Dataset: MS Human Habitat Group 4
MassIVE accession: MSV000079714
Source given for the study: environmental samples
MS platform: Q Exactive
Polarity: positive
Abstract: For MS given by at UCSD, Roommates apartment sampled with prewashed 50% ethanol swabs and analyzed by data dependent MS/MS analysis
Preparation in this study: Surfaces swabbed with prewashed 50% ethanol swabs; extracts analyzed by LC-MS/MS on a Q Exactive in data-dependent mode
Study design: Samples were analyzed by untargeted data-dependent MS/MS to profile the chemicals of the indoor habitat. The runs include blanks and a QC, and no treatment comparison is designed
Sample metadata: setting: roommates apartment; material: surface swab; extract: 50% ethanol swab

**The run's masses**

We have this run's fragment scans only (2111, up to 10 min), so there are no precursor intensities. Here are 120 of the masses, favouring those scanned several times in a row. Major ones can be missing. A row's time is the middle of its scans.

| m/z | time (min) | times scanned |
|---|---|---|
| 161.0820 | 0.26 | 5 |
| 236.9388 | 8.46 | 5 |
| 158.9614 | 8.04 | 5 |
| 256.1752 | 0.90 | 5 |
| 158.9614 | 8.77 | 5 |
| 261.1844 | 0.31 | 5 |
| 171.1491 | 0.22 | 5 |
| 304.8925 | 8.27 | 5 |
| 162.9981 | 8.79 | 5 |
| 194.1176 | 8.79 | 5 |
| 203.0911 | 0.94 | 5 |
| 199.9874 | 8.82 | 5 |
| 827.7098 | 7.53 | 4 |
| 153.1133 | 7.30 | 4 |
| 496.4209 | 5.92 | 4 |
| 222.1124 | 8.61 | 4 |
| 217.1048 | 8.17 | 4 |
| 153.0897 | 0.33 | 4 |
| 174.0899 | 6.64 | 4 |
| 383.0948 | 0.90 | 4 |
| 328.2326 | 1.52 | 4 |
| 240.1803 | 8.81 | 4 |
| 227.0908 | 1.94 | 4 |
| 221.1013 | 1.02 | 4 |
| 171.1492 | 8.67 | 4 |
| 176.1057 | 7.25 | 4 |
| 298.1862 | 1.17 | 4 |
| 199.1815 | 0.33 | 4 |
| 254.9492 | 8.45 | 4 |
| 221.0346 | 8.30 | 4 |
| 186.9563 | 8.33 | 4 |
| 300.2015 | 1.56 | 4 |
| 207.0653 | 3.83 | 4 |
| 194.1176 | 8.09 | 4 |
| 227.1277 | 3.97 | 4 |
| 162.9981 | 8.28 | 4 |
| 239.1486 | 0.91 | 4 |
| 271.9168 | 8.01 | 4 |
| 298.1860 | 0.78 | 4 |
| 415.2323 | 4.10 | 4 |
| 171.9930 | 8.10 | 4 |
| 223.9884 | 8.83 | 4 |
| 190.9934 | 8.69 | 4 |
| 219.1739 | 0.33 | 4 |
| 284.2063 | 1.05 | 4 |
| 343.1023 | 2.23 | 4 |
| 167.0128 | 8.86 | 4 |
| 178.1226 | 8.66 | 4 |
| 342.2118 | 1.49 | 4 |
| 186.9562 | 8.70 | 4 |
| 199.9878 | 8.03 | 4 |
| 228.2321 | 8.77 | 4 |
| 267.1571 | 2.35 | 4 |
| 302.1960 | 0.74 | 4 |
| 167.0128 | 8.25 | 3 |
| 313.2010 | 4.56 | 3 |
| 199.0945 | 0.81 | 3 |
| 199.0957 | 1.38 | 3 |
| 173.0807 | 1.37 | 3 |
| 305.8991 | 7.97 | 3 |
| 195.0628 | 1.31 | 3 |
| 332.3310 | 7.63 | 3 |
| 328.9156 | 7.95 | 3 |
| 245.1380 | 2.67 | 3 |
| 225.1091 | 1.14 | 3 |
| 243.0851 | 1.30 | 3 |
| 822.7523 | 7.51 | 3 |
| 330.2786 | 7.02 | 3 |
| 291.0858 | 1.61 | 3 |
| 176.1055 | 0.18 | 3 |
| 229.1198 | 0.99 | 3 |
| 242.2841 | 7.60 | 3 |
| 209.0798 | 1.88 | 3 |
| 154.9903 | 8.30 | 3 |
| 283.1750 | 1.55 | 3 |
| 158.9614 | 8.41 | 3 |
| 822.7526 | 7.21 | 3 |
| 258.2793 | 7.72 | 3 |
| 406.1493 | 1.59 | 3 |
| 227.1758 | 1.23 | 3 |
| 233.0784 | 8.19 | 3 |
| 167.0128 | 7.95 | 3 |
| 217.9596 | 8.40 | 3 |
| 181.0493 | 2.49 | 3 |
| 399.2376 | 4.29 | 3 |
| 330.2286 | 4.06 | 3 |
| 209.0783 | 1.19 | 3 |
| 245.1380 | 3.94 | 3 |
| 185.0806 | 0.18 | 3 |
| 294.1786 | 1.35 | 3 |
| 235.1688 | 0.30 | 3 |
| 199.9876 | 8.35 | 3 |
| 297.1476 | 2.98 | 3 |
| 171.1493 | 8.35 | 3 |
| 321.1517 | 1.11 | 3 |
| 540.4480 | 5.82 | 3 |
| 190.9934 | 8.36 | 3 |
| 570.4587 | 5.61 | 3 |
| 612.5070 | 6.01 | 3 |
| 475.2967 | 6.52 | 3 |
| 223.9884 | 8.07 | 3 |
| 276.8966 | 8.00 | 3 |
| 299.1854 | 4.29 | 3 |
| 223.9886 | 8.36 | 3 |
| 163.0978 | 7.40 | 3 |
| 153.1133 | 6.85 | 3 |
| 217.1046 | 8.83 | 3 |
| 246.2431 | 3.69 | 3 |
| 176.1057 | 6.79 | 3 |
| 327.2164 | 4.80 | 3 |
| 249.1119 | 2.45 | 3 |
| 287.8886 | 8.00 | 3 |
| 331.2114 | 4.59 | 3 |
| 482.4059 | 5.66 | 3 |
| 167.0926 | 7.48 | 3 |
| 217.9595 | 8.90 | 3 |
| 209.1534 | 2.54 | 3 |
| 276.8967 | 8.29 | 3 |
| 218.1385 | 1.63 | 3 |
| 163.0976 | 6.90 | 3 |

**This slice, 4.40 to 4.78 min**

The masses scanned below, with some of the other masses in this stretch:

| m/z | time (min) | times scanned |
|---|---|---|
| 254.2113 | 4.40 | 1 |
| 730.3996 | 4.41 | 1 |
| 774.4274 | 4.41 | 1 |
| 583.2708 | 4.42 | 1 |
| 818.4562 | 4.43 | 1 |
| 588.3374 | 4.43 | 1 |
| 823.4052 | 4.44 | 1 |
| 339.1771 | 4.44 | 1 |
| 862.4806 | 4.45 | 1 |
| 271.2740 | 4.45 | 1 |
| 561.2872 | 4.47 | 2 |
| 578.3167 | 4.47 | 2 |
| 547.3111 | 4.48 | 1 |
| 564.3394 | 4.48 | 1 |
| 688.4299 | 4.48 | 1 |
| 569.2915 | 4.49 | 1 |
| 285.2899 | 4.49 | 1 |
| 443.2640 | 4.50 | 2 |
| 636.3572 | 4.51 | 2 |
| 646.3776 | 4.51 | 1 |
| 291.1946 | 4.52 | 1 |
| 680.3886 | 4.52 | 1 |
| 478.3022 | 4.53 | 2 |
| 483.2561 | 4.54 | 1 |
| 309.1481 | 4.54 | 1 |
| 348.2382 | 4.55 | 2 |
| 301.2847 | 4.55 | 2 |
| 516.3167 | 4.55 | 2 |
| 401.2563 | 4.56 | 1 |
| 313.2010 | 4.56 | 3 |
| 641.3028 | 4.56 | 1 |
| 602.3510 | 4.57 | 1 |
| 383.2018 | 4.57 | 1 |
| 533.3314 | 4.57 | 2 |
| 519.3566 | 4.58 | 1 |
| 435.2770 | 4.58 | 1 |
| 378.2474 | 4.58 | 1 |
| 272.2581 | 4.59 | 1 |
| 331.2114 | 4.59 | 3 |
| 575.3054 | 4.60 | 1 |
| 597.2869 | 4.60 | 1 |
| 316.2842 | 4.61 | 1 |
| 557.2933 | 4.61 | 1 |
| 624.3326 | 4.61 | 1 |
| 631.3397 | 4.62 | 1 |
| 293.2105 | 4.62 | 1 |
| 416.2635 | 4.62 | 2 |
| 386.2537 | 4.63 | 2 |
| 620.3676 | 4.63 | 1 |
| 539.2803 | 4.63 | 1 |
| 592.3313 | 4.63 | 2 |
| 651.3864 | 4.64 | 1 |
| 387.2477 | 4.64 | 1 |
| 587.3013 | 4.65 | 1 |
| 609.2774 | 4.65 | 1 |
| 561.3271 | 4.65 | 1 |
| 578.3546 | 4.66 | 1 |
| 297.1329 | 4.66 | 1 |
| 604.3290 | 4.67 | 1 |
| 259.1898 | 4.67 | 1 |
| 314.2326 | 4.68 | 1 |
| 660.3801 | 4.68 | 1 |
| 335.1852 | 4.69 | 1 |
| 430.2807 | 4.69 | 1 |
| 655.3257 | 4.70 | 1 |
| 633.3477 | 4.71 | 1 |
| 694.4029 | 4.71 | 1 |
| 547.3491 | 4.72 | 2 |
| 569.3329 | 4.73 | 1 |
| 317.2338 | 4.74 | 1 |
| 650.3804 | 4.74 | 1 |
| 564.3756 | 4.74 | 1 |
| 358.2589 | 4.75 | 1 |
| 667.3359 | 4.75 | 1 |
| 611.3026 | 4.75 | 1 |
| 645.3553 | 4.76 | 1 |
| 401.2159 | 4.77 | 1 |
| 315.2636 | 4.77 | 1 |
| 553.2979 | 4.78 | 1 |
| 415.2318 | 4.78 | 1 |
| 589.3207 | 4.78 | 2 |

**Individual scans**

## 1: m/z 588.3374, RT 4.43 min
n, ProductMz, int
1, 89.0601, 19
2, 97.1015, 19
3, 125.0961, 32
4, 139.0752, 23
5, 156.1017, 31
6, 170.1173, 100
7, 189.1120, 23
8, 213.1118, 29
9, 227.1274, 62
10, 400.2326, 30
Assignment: Tentative composition C29H50NO11+.
Assigned peaks:
  89.0601 = C4H9O2+
  97.1015 = C7H13+
  125.0961 = C8H13O+
  139.0752 = C8H11O2+
  156.1017 = C8H14NO2+
  170.1173 = C9H16NO2+
  189.1120 = C9H17O4+
  213.1118 = C11H17O4+
  227.1274 = C12H19O4+
  400.2326 = C20H34NO7+

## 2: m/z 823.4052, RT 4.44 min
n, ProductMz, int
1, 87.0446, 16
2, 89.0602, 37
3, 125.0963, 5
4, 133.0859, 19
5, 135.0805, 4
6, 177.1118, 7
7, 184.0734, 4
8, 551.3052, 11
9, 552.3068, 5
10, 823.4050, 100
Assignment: By mass alone: 135.0805 C9H11O+, 125.0963 C8H13O+, 89.0602 C4H9O2+, 87.0446 C4H7O2+. Possible markers: 89.0602 (polyethylene glycol unit). Formula: undetermined. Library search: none.

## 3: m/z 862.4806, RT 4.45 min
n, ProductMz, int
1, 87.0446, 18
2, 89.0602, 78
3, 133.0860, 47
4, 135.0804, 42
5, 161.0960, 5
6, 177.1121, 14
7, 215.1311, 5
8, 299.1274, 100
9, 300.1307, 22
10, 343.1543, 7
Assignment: By mass alone: 89.0602 C4H9O2+, 87.0446 C4H7O2+. Possible markers: 89.0602 (polyethylene glycol unit). Formula: undetermined. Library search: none.

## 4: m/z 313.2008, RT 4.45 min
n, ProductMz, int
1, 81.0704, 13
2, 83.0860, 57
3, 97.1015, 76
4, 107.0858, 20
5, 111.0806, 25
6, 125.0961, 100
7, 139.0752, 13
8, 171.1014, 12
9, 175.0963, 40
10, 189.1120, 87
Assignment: Tentative composition C17H29O5+.
Assigned peaks:
  81.0704 = C6H9+
  83.0860 = C6H11+
  97.1015 = C7H13+
  107.0858 = C8H11+
  111.0806 = C7H11O+
  125.0961 = C8H13O+
  139.0752 = C8H11O2+
  171.1014 = C9H15O3+
  175.0963 = C8H15O4+
  189.1120 = C9H17O4+

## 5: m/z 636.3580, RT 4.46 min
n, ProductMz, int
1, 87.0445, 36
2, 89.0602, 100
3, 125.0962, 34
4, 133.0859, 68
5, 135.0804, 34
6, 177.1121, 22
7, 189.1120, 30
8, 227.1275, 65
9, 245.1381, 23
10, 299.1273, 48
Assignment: Likely formula C30H50O13 ([M+NH4]+, ion C30H54NO13+).
Assigned peaks:
  87.0445 = C4H7O2+
  89.0602 = C4H9O2+
  125.0962 = C8H13O+
  135.0804 = C9H11O+
  177.1121 = C8H17O4+
  189.1120 = C9H17O4+
  227.1275 = C12H19O4+
  245.1381 = C12H21O5+
  299.1273 = C18H19O4+

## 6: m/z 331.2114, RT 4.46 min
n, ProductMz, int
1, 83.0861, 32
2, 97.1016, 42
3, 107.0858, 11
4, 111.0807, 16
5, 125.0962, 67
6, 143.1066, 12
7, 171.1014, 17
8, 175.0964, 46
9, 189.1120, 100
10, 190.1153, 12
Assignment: Likely formula C17H30O6 ([M+H]+, ion C17H31O6+).
Assigned peaks:
  83.0861 = C6H11+
  97.1016 = C7H13+
  107.0858 = C8H11+
  111.0807 = C7H11O+
  125.0962 = C8H13O+
  143.1066 = C8H15O2+
  171.1014 = C9H15O3+
  175.0964 = C8H15O4+
  189.1120 = C9H17O4+

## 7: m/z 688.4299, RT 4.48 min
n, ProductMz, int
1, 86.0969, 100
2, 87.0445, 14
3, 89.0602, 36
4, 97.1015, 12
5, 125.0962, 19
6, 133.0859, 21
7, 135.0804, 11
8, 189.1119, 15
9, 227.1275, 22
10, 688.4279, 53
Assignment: By mass alone: 135.0804 C9H11O+, 125.0962 C8H13O+, 97.1015 C7H13+, 89.0602 C4H9O2+, 87.0445 C4H7O2+, 86.0969 C5H12N+. Possible markers: 89.0602 (polyethylene glycol unit), 86.0969 (leucine or isoleucine immonium). Tentative formulas, best first: C32H66NO12S+, score 0.10. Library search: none.

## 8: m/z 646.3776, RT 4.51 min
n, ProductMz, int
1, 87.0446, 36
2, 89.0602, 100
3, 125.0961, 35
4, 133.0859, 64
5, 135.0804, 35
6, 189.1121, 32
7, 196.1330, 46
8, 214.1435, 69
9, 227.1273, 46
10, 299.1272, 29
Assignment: The ion is C32H56NO12+.
Assigned peaks:
  87.0446 = C4H7O2+
  89.0602 = C4H9O2+
  125.0961 = C8H13O+
  135.0804 = C9H11O+
  189.1121 = C9H17O4+
  196.1330 = C11H18NO2+
  214.1435 = C11H20NO3+
  227.1273 = C12H19O4+
  299.1272 = C18H19O4+

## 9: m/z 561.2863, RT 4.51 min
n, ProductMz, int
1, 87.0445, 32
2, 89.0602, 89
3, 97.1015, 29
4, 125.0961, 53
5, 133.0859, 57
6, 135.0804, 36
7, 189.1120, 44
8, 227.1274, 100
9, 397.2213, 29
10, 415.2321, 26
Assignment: By mass alone: 125.0961 C8H13O+, 97.1015 C7H13+, 89.0602 C4H9O2+, 87.0445 C4H7O2+. Possible markers: 89.0602 (polyethylene glycol unit). Formula: undetermined. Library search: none.

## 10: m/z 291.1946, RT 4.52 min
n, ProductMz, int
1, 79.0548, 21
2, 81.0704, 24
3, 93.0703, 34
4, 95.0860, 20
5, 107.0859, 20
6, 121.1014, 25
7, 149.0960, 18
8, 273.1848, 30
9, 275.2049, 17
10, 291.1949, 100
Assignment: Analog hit: 8-[3-oxo-2-[(E)-pent-2-enyl]cyclopenten-1-yl]octanoic acid | CCC=CCC1=C(CCCCCCCC(=O)O)CCC1=O | [M+H]+ | delta -2.0157 | -H2. So [M+H]+ of C18H26O3. The formula is firmer than the structure.
Assigned peaks:
  79.0548 = C6H7+
  81.0704 = C6H9+
  93.0703 = C7H9+
  95.0860 = C7H11+
  107.0859 = C8H11+
  121.1014 = C9H13+
  149.0960 = C10H13O+
  273.1848 = C18H25O2+ (H2O lost)
  291.1949 = precursor

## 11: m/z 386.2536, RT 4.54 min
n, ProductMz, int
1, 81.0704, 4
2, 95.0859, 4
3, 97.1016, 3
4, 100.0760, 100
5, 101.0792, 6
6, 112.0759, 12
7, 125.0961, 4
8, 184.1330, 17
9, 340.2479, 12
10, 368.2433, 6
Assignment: Likely formula C20H35NO6 ([M+H]+, ion C20H36NO6+).
Assigned peaks:
  100.0760 = C5H10NO+
  112.0759 = C6H10NO+
  184.1330 = C10H18NO2+
  340.2479 = C19H34NO4+ (CH2O2 lost)
  368.2433 = C20H34NO5+ (H2O lost)

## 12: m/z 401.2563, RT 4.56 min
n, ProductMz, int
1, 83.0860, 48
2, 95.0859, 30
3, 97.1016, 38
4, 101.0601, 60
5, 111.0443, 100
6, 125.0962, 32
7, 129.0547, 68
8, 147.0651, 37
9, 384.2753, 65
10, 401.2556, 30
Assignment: By mass alone: 129.0547 C6H9O3+, 125.0962 C8H13O+, 111.0443 C6H7O2+, 101.0601 C5H9O2+, 97.1016 C7H13+, 95.0859 C7H11+, 83.0860 C6H11+. Formula: undetermined. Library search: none.

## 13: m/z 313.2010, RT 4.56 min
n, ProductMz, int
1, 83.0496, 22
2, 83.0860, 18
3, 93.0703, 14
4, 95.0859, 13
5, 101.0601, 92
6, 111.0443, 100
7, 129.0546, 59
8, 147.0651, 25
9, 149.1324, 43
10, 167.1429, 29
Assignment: Comes out with scan 6, and together they fit one molecule, C17H30O6, as [M+H]+ there and [M+H-H2O]+ here. That would make the ion C17H29O5+.
Assigned peaks:
  83.0496 = C5H7O+
  83.0860 = C6H11+
  93.0703 = C7H9+
  95.0859 = C7H11+
  101.0601 = C5H9O2+
  111.0443 = C6H7O2+
  129.0546 = C6H9O3+
  147.0651 = C6H11O4+
  149.1324 = C11H17+
  167.1429 = C11H19O+

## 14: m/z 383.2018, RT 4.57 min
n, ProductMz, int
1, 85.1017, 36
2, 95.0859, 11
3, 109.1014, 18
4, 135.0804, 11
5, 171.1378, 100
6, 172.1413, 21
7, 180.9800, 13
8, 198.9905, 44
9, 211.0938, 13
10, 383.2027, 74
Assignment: Tentative composition C18H32NaO7+.
Assigned peaks:
  85.1017 = C6H13+
  95.0859 = C7H11+
  109.1014 = C8H13+
  135.0804 = C9H11O+
  171.1378 = C10H19O2+
  211.0938 = C9H16NaO4+
  383.2027 = precursor

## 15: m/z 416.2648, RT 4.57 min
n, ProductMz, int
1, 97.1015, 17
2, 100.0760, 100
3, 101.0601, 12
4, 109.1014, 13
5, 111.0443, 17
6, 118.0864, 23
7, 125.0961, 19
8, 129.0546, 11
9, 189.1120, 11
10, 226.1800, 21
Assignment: The ion is C21H38NO7+.
Assigned peaks:
  97.1015 = C7H13+
  100.0760 = C5H10NO+
  101.0601 = C5H9O2+
  109.1014 = C8H13+
  111.0443 = C6H7O2+
  118.0864 = C5H12NO2+
  125.0961 = C8H13O+
  129.0546 = C6H9O3+
  189.1120 = C9H17O4+
  226.1800 = C13H24NO2+

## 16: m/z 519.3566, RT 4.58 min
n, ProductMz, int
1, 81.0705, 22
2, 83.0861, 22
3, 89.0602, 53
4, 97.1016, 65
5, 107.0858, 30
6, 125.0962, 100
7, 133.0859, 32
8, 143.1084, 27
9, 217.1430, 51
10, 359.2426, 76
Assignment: By mass alone: 125.0962 C8H13O+, 107.0858 C8H11+, 97.1016 C7H13+, 89.0602 C4H9O2+, 83.0861 C6H11+, 81.0705 C6H9+. Possible markers: 89.0602 (polyethylene glycol unit). Formula: undetermined. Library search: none.

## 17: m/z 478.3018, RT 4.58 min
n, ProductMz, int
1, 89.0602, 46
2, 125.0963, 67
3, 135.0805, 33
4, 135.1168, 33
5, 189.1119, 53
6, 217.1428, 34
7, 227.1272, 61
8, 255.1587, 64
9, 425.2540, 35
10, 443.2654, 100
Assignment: The ion is C23H44NO9+. Class: Glycerolipids.
Assigned peaks:
  89.0602 = C4H9O2+
  125.0963 = C8H13O+
  135.0805 = C9H11O+
  135.1168 = C10H15+
  189.1119 = C9H17O4+
  217.1428 = C11H21O4+
  227.1272 = C12H19O4+
  255.1587 = C14H23O4+
  425.2540 = C23H37O7+ (2 H2O + NH3 lost)
  443.2654 = C23H39O8+ (H2O + NH3 lost)

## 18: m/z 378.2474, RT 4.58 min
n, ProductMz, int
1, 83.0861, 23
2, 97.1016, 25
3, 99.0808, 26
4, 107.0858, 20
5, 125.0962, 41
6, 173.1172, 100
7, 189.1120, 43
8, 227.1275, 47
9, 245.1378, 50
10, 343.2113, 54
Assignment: Tentative composition C18H36NO7+.
Assigned peaks:
  83.0861 = C6H11+
  97.1016 = C7H13+
  99.0808 = C6H11O+
  107.0858 = C8H11+
  125.0962 = C8H13O+
  173.1172 = C9H17O3+
  189.1120 = C9H17O4+
  245.1378 = C12H21O5+
  343.2113 = C18H31O6+ (H2O + NH3 lost)

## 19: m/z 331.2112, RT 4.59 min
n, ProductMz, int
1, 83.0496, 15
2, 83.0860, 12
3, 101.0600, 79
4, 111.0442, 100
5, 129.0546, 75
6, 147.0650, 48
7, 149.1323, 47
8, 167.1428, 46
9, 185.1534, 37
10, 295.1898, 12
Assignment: Likely formula C17H30O6 ([M+H]+, ion C17H31O6+).
Ranked candidates for C17H30O6 [M+H]+:
  O=C(O)CCCCCCCCCCOC(=O)CCCCC(=O)O (in silico) 0.08
  CCCCCCCCC(CC(=O)O)OC(=O)CCCCC(=O)O (in silico) 0.03
  none of these 0.89
Assigned peaks:
  83.0496 = C5H7O+
  83.0860 = C6H11+
  101.0600 = C5H9O2+
  111.0442 = C6H7O2+
  129.0546 = C6H9O3+
  147.0650 = C6H11O4+
  149.1323 = C11H17+
  167.1428 = C11H19O+
  185.1534 = C11H21O2+
  295.1898 = C17H27O4+ (2 H2O lost)

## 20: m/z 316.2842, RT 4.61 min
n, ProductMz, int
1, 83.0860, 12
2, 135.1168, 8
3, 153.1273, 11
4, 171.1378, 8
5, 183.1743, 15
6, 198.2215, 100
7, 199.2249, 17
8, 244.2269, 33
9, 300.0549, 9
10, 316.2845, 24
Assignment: Likely formula C18H37NO3 ([M+H]+, ion C18H38NO3+).
Assigned peaks:
  83.0860 = C6H11+
  135.1168 = C10H15+
  153.1273 = C10H17O+
  171.1378 = C10H19O2+
  183.1743 = C12H23O+
  198.2215 = C13H28N+
  244.2269 = C14H30NO2+ (C4H8O lost)
  316.2845 = precursor

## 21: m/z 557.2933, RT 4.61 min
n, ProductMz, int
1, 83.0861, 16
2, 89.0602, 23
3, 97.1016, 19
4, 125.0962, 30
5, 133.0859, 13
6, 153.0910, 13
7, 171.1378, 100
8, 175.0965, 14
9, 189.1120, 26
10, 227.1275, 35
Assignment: By mass alone: 125.0962 C8H13O+, 97.1016 C7H13+, 89.0602 C4H9O2+, 83.0861 C6H11+. Possible markers: 89.0602 (polyethylene glycol unit). Tentative formulas, best first: C28H45O11+, score 0.45; C26H46NaO11+, score 0.18. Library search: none.

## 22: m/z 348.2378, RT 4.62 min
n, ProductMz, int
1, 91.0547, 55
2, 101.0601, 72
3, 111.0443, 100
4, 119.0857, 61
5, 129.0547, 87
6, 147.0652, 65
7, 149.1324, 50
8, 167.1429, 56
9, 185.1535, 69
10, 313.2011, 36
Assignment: Elutes with scan 6, and together they fit one molecule, C17H30O6, as [M+H]+ there and [M+NH4]+ here. That would make the ion C17H34NO6+.
Assigned peaks:
  91.0547 = C7H7+
  101.0601 = C5H9O2+
  111.0443 = C6H7O2+
  119.0857 = C9H11+
  129.0547 = C6H9O3+
  147.0652 = C6H11O4+
  149.1324 = C11H17+
  167.1429 = C11H19O+
  185.1535 = C11H21O2+
  313.2011 = C17H29O5+ (H2O + NH3 lost)

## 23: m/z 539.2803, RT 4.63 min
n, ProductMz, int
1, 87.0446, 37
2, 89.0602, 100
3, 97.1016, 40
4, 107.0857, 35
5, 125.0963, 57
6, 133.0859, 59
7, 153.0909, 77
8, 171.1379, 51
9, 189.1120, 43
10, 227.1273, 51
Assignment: By mass alone: 125.0963 C8H13O+, 107.0857 C8H11+, 97.1016 C7H13+, 89.0602 C4H9O2+, 87.0446 C4H7O2+. Possible markers: 89.0602 (polyethylene glycol unit). Tentative formulas, best first: C23H43N2O12+, score 0.40. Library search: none.

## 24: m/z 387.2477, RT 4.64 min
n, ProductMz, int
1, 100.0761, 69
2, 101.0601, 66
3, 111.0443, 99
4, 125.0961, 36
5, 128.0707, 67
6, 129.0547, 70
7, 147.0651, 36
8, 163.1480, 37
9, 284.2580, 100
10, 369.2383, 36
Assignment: Losses from the precursor: H2O to 369.2383. Tentative formulas, best first: C19H35N2O6+, score 0.81. If right, neutral C19H34N2O6, [M+H]+. If C19H35N2O6+: peaks explained: 369.2383 C19H33N2O5+, 284.2580 C17H34NO2+, 163.1480 C12H19+, 147.0651 C6H11O4+, 129.0547 C6H9O3+, 128.0707 C6H10NO2+, 125.0961 C8H13O+, 111.0443 C6H7O2+, 101.0601 C5H9O2+, 100.0761 C5H10NO+. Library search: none.

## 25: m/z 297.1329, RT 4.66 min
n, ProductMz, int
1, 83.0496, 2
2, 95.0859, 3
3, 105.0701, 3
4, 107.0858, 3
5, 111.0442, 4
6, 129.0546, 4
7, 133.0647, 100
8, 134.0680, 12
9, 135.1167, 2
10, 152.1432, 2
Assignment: Likely formula C15H20O6 ([M+H]+, ion C15H21O6+).
Assigned peaks:
  133.0647 = C9H9O+

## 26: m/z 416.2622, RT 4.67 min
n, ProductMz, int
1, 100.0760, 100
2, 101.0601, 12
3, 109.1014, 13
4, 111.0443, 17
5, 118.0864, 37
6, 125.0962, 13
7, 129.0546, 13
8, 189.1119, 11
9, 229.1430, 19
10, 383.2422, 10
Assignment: The ion is C21H38NO7+.
Assigned peaks:
  100.0760 = C5H10NO+
  101.0601 = C5H9O2+
  109.1014 = C8H13+
  111.0443 = C6H7O2+
  118.0864 = C5H12NO2+
  125.0962 = C8H13O+
  129.0546 = C6H9O3+
  189.1119 = C9H17O4+
  229.1430 = C12H21O4+

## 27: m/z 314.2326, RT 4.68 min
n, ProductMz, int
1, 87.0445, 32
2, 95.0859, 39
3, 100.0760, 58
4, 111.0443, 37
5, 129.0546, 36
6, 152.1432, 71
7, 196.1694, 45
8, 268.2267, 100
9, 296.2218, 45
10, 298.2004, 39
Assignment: The ion is C17H32NO4+.
Assigned peaks:
  87.0445 = C4H7O2+
  95.0859 = C7H11+
  100.0760 = C5H10NO+
  111.0443 = C6H7O2+
  129.0546 = C6H9O3+
  152.1432 = C10H18N+
  196.1694 = C12H22NO+
  268.2267 = C16H30NO2+ (CH2O2 lost)
  296.2218 = C17H30NO3+ (H2O lost)
  298.2004 = C16H28NO4+ (CH4 lost)

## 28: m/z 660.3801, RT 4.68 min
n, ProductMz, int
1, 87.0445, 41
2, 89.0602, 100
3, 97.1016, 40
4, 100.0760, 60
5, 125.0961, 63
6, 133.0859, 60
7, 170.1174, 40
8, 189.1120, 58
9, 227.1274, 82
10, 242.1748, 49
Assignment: By mass alone: 125.0961 C8H13O+, 100.0760 C5H10NO+, 97.1016 C7H13+, 89.0602 C4H9O2+, 87.0445 C4H7O2+. Possible markers: 89.0602 (polyethylene glycol unit). Formula: undetermined. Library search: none.

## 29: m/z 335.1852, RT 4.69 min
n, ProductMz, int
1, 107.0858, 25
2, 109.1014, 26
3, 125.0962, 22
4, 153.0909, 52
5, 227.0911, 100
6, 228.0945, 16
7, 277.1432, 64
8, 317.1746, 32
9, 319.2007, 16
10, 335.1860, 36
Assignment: The ion is C19H27O5+.
Assigned peaks:
  107.0858 = C8H11+
  109.1014 = C8H13+
  125.0962 = C8H13O+
  153.0909 = C9H13O2+
  227.0911 = C11H15O5+
  277.1432 = C16H21O4+ (C3H6O lost)
  317.1746 = C19H25O4+ (H2O lost)
  335.1860 = precursor

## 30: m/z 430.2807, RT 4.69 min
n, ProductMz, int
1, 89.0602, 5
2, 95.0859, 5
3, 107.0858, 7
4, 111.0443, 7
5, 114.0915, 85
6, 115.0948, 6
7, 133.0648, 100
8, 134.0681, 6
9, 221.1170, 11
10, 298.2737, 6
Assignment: Tentative composition C22H40NO7+.
Assigned peaks:
  89.0602 = C4H9O2+
  95.0859 = C7H11+
  107.0858 = C8H11+
  111.0443 = C6H7O2+
  114.0915 = C6H12NO+
  133.0648 = C9H9O+
  221.1170 = C13H17O3+
  298.2737 = C18H36NO2+

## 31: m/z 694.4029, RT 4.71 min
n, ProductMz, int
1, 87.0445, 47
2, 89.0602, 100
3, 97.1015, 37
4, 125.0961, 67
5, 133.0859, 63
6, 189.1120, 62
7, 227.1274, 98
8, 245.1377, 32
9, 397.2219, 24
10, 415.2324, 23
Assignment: Likely formula C33H56O14 ([M+NH4]+, ion C33H60NO14+). This scan alone may not settle the call.
Assigned peaks:
  87.0445 = C4H7O2+
  89.0602 = C4H9O2+
  97.1015 = C7H13+
  125.0961 = C8H13O+
  189.1120 = C9H17O4+
  227.1274 = C12H19O4+
  245.1377 = C12H21O5+
  397.2219 = C21H33O7+
  415.2324 = C21H35O8+

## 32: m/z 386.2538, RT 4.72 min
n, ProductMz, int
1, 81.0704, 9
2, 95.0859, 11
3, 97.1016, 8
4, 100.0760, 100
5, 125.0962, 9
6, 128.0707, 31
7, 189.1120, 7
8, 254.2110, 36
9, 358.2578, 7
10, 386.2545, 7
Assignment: Likely formula C20H35NO6 ([M+H]+, ion C20H36NO6+).
Ranked candidates for C20H35NO6 [M+H]+:
  CC(=O)CCC(NC(=O)CCCCCCCCCCCCC(=O)O)C(=O)O 0.14
  none of these 0.86
Assigned peaks:
  81.0704 = C6H9+
  95.0859 = C7H11+
  97.1016 = C7H13+
  100.0760 = C5H10NO+
  125.0962 = C8H13O+
  128.0707 = C6H10NO2+
  189.1120 = C9H17O4+
  254.2110 = C15H28NO2+
  358.2578 = C19H36NO5+ (CO lost)
  386.2545 = precursor

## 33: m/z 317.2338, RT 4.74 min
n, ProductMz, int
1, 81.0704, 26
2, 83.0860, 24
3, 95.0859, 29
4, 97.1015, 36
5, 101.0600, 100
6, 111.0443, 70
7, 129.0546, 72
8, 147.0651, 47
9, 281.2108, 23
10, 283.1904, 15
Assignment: Likely formula C17H32O5 ([M+H]+, ion C17H33O5+).
Assigned peaks:
  81.0704 = C6H9+
  83.0860 = C6H11+
  95.0859 = C7H11+
  97.1015 = C7H13+
  101.0600 = C5H9O2+
  111.0443 = C6H7O2+
  129.0546 = C6H9O3+
  147.0651 = C6H11O4+
  281.2108 = C17H29O3+ (2 H2O lost)
  283.1904 = C16H27O4+

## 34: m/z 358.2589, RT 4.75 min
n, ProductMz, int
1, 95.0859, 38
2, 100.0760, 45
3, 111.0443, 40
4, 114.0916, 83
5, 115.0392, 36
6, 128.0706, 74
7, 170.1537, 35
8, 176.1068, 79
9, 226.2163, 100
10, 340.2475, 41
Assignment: Likely formula C19H35NO5 ([M+H]+, ion C19H36NO5+).
Assigned peaks:
  95.0859 = C7H11+
  100.0760 = C5H10NO+
  111.0443 = C6H7O2+
  114.0916 = C6H12NO+
  115.0392 = C5H7O3+
  128.0706 = C6H10NO2+
  170.1537 = C10H20NO+
  176.1068 = C11H14NO+
  226.2163 = C14H28NO+
  340.2475 = C19H34NO4+ (H2O lost)

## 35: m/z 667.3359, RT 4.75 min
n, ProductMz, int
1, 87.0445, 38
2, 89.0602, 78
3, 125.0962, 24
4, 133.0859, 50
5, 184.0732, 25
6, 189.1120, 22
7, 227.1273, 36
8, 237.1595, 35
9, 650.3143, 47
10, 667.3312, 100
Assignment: By mass alone: 125.0962 C8H13O+, 89.0602 C4H9O2+, 87.0445 C4H7O2+. Possible markers: 89.0602 (polyethylene glycol unit). Formula: undetermined. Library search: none.

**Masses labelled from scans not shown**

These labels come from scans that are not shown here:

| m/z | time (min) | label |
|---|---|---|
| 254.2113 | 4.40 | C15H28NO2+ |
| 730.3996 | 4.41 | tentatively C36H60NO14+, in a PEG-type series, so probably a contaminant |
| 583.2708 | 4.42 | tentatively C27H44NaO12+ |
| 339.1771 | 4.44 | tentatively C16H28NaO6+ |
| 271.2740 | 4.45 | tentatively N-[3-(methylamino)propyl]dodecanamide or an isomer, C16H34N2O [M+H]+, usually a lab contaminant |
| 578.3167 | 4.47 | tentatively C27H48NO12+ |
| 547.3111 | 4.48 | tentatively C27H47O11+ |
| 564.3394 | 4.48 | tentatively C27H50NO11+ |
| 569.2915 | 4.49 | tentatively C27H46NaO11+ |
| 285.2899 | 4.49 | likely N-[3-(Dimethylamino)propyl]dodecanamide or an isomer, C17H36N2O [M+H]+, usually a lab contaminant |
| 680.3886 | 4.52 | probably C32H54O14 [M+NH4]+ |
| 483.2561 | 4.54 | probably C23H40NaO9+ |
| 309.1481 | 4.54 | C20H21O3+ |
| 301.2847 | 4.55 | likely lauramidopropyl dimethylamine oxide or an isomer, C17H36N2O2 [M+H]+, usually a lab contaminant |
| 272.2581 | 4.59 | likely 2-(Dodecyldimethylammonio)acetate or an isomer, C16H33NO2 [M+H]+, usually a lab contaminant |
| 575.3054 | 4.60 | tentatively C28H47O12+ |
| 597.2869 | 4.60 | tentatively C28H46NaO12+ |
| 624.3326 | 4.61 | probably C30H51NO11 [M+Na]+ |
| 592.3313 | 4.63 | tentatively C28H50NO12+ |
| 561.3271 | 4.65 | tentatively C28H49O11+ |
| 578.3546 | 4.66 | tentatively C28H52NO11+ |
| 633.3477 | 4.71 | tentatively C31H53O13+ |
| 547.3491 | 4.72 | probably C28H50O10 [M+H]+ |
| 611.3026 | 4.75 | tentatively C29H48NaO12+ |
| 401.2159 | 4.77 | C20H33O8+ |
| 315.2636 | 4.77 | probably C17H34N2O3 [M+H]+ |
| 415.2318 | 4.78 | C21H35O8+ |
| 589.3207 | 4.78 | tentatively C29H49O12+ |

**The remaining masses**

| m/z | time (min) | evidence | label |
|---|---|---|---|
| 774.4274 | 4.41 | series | likely an ethoxylated polymer, in a series with steps of C2H4O |
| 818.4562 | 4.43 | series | likely an ethoxylated polymer, in a series with steps of C2H4O |
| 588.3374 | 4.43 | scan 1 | tentatively C29H50NO11+ |
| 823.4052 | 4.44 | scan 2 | not assigned |
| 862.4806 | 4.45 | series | likely an ethoxylated polymer, in a series with steps of C2H4O |
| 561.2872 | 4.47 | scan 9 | not assigned |
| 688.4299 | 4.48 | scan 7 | not assigned |
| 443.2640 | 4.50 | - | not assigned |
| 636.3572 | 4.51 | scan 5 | probably C30H50O13 [M+NH4]+ |
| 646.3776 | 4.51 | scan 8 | C32H56NO12+ |
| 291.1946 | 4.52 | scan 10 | probably C18H26O3 [M+H]+ |
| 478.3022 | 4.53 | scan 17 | C23H44NO9+ |
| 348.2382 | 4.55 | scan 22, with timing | probably [M+NH4]+ of the molecule that gives 331.2114 (C17H30O6) |
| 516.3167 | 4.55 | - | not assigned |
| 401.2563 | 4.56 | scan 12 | not assigned |
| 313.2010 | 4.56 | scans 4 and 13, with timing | probably [M+H-H2O]+ of the molecule that gives 331.2114 (C17H30O6) |
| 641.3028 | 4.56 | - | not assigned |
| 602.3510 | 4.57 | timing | probably [M+H]+ of the molecule that gives 624.3326 (C30H51NO11) |
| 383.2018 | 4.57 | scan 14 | tentatively C18H32NaO7+ |
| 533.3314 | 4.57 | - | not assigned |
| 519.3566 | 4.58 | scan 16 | not assigned |
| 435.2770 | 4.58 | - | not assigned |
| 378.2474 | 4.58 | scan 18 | tentatively C18H36NO7+ |
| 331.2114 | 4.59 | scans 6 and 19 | probably C17H30O6 [M+H]+ |
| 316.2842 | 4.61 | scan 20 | probably C18H37NO3 [M+H]+ |
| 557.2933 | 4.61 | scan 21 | not assigned |
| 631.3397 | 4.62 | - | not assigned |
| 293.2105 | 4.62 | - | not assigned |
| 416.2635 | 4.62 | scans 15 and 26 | C21H38NO7+ |
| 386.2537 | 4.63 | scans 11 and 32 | probably C20H35NO6 [M+H]+ |
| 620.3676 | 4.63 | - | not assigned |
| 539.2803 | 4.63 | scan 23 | not assigned |
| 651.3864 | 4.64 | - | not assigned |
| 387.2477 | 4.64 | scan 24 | not assigned |
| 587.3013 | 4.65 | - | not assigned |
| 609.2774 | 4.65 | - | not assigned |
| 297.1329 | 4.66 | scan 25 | probably C15H20O6 [M+H]+ |
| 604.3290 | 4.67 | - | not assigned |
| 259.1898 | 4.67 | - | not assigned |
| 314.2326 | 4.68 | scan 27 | C17H32NO4+ |
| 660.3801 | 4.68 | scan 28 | not assigned |
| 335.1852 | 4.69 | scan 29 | C19H27O5+ |
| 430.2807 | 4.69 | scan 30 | tentatively C22H40NO7+ |
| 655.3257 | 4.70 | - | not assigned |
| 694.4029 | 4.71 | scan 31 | probably C33H56O14 [M+NH4]+ |
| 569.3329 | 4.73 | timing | probably [M+Na]+ of the molecule that gives 547.3491 (C28H50O10) |
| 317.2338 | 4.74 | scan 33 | probably C17H32O5 [M+H]+ |
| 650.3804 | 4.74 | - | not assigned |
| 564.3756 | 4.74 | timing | probably [M+NH4]+ of the molecule that gives 547.3491 (C28H50O10) |
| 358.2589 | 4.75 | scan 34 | probably C19H35NO5 [M+H]+ |
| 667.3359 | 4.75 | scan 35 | not assigned |
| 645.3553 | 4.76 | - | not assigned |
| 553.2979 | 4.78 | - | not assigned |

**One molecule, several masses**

- At 4.59 min, 3 masses probably come from one molecule, C17H30O6: 331.2114 [M+H]+, 348.2382 [M+NH4]+ and 313.2010 [M+H-H2O]+.
- At 4.61 min, 2 masses probably come from one molecule, C30H51NO11: 624.3326 [M+Na]+ and 602.3510 [M+H]+.
- At 4.72 min, 3 masses probably come from one molecule, C28H50O10: 547.3491 [M+H]+, 569.3329 [M+Na]+ and 564.3756 [M+NH4]+.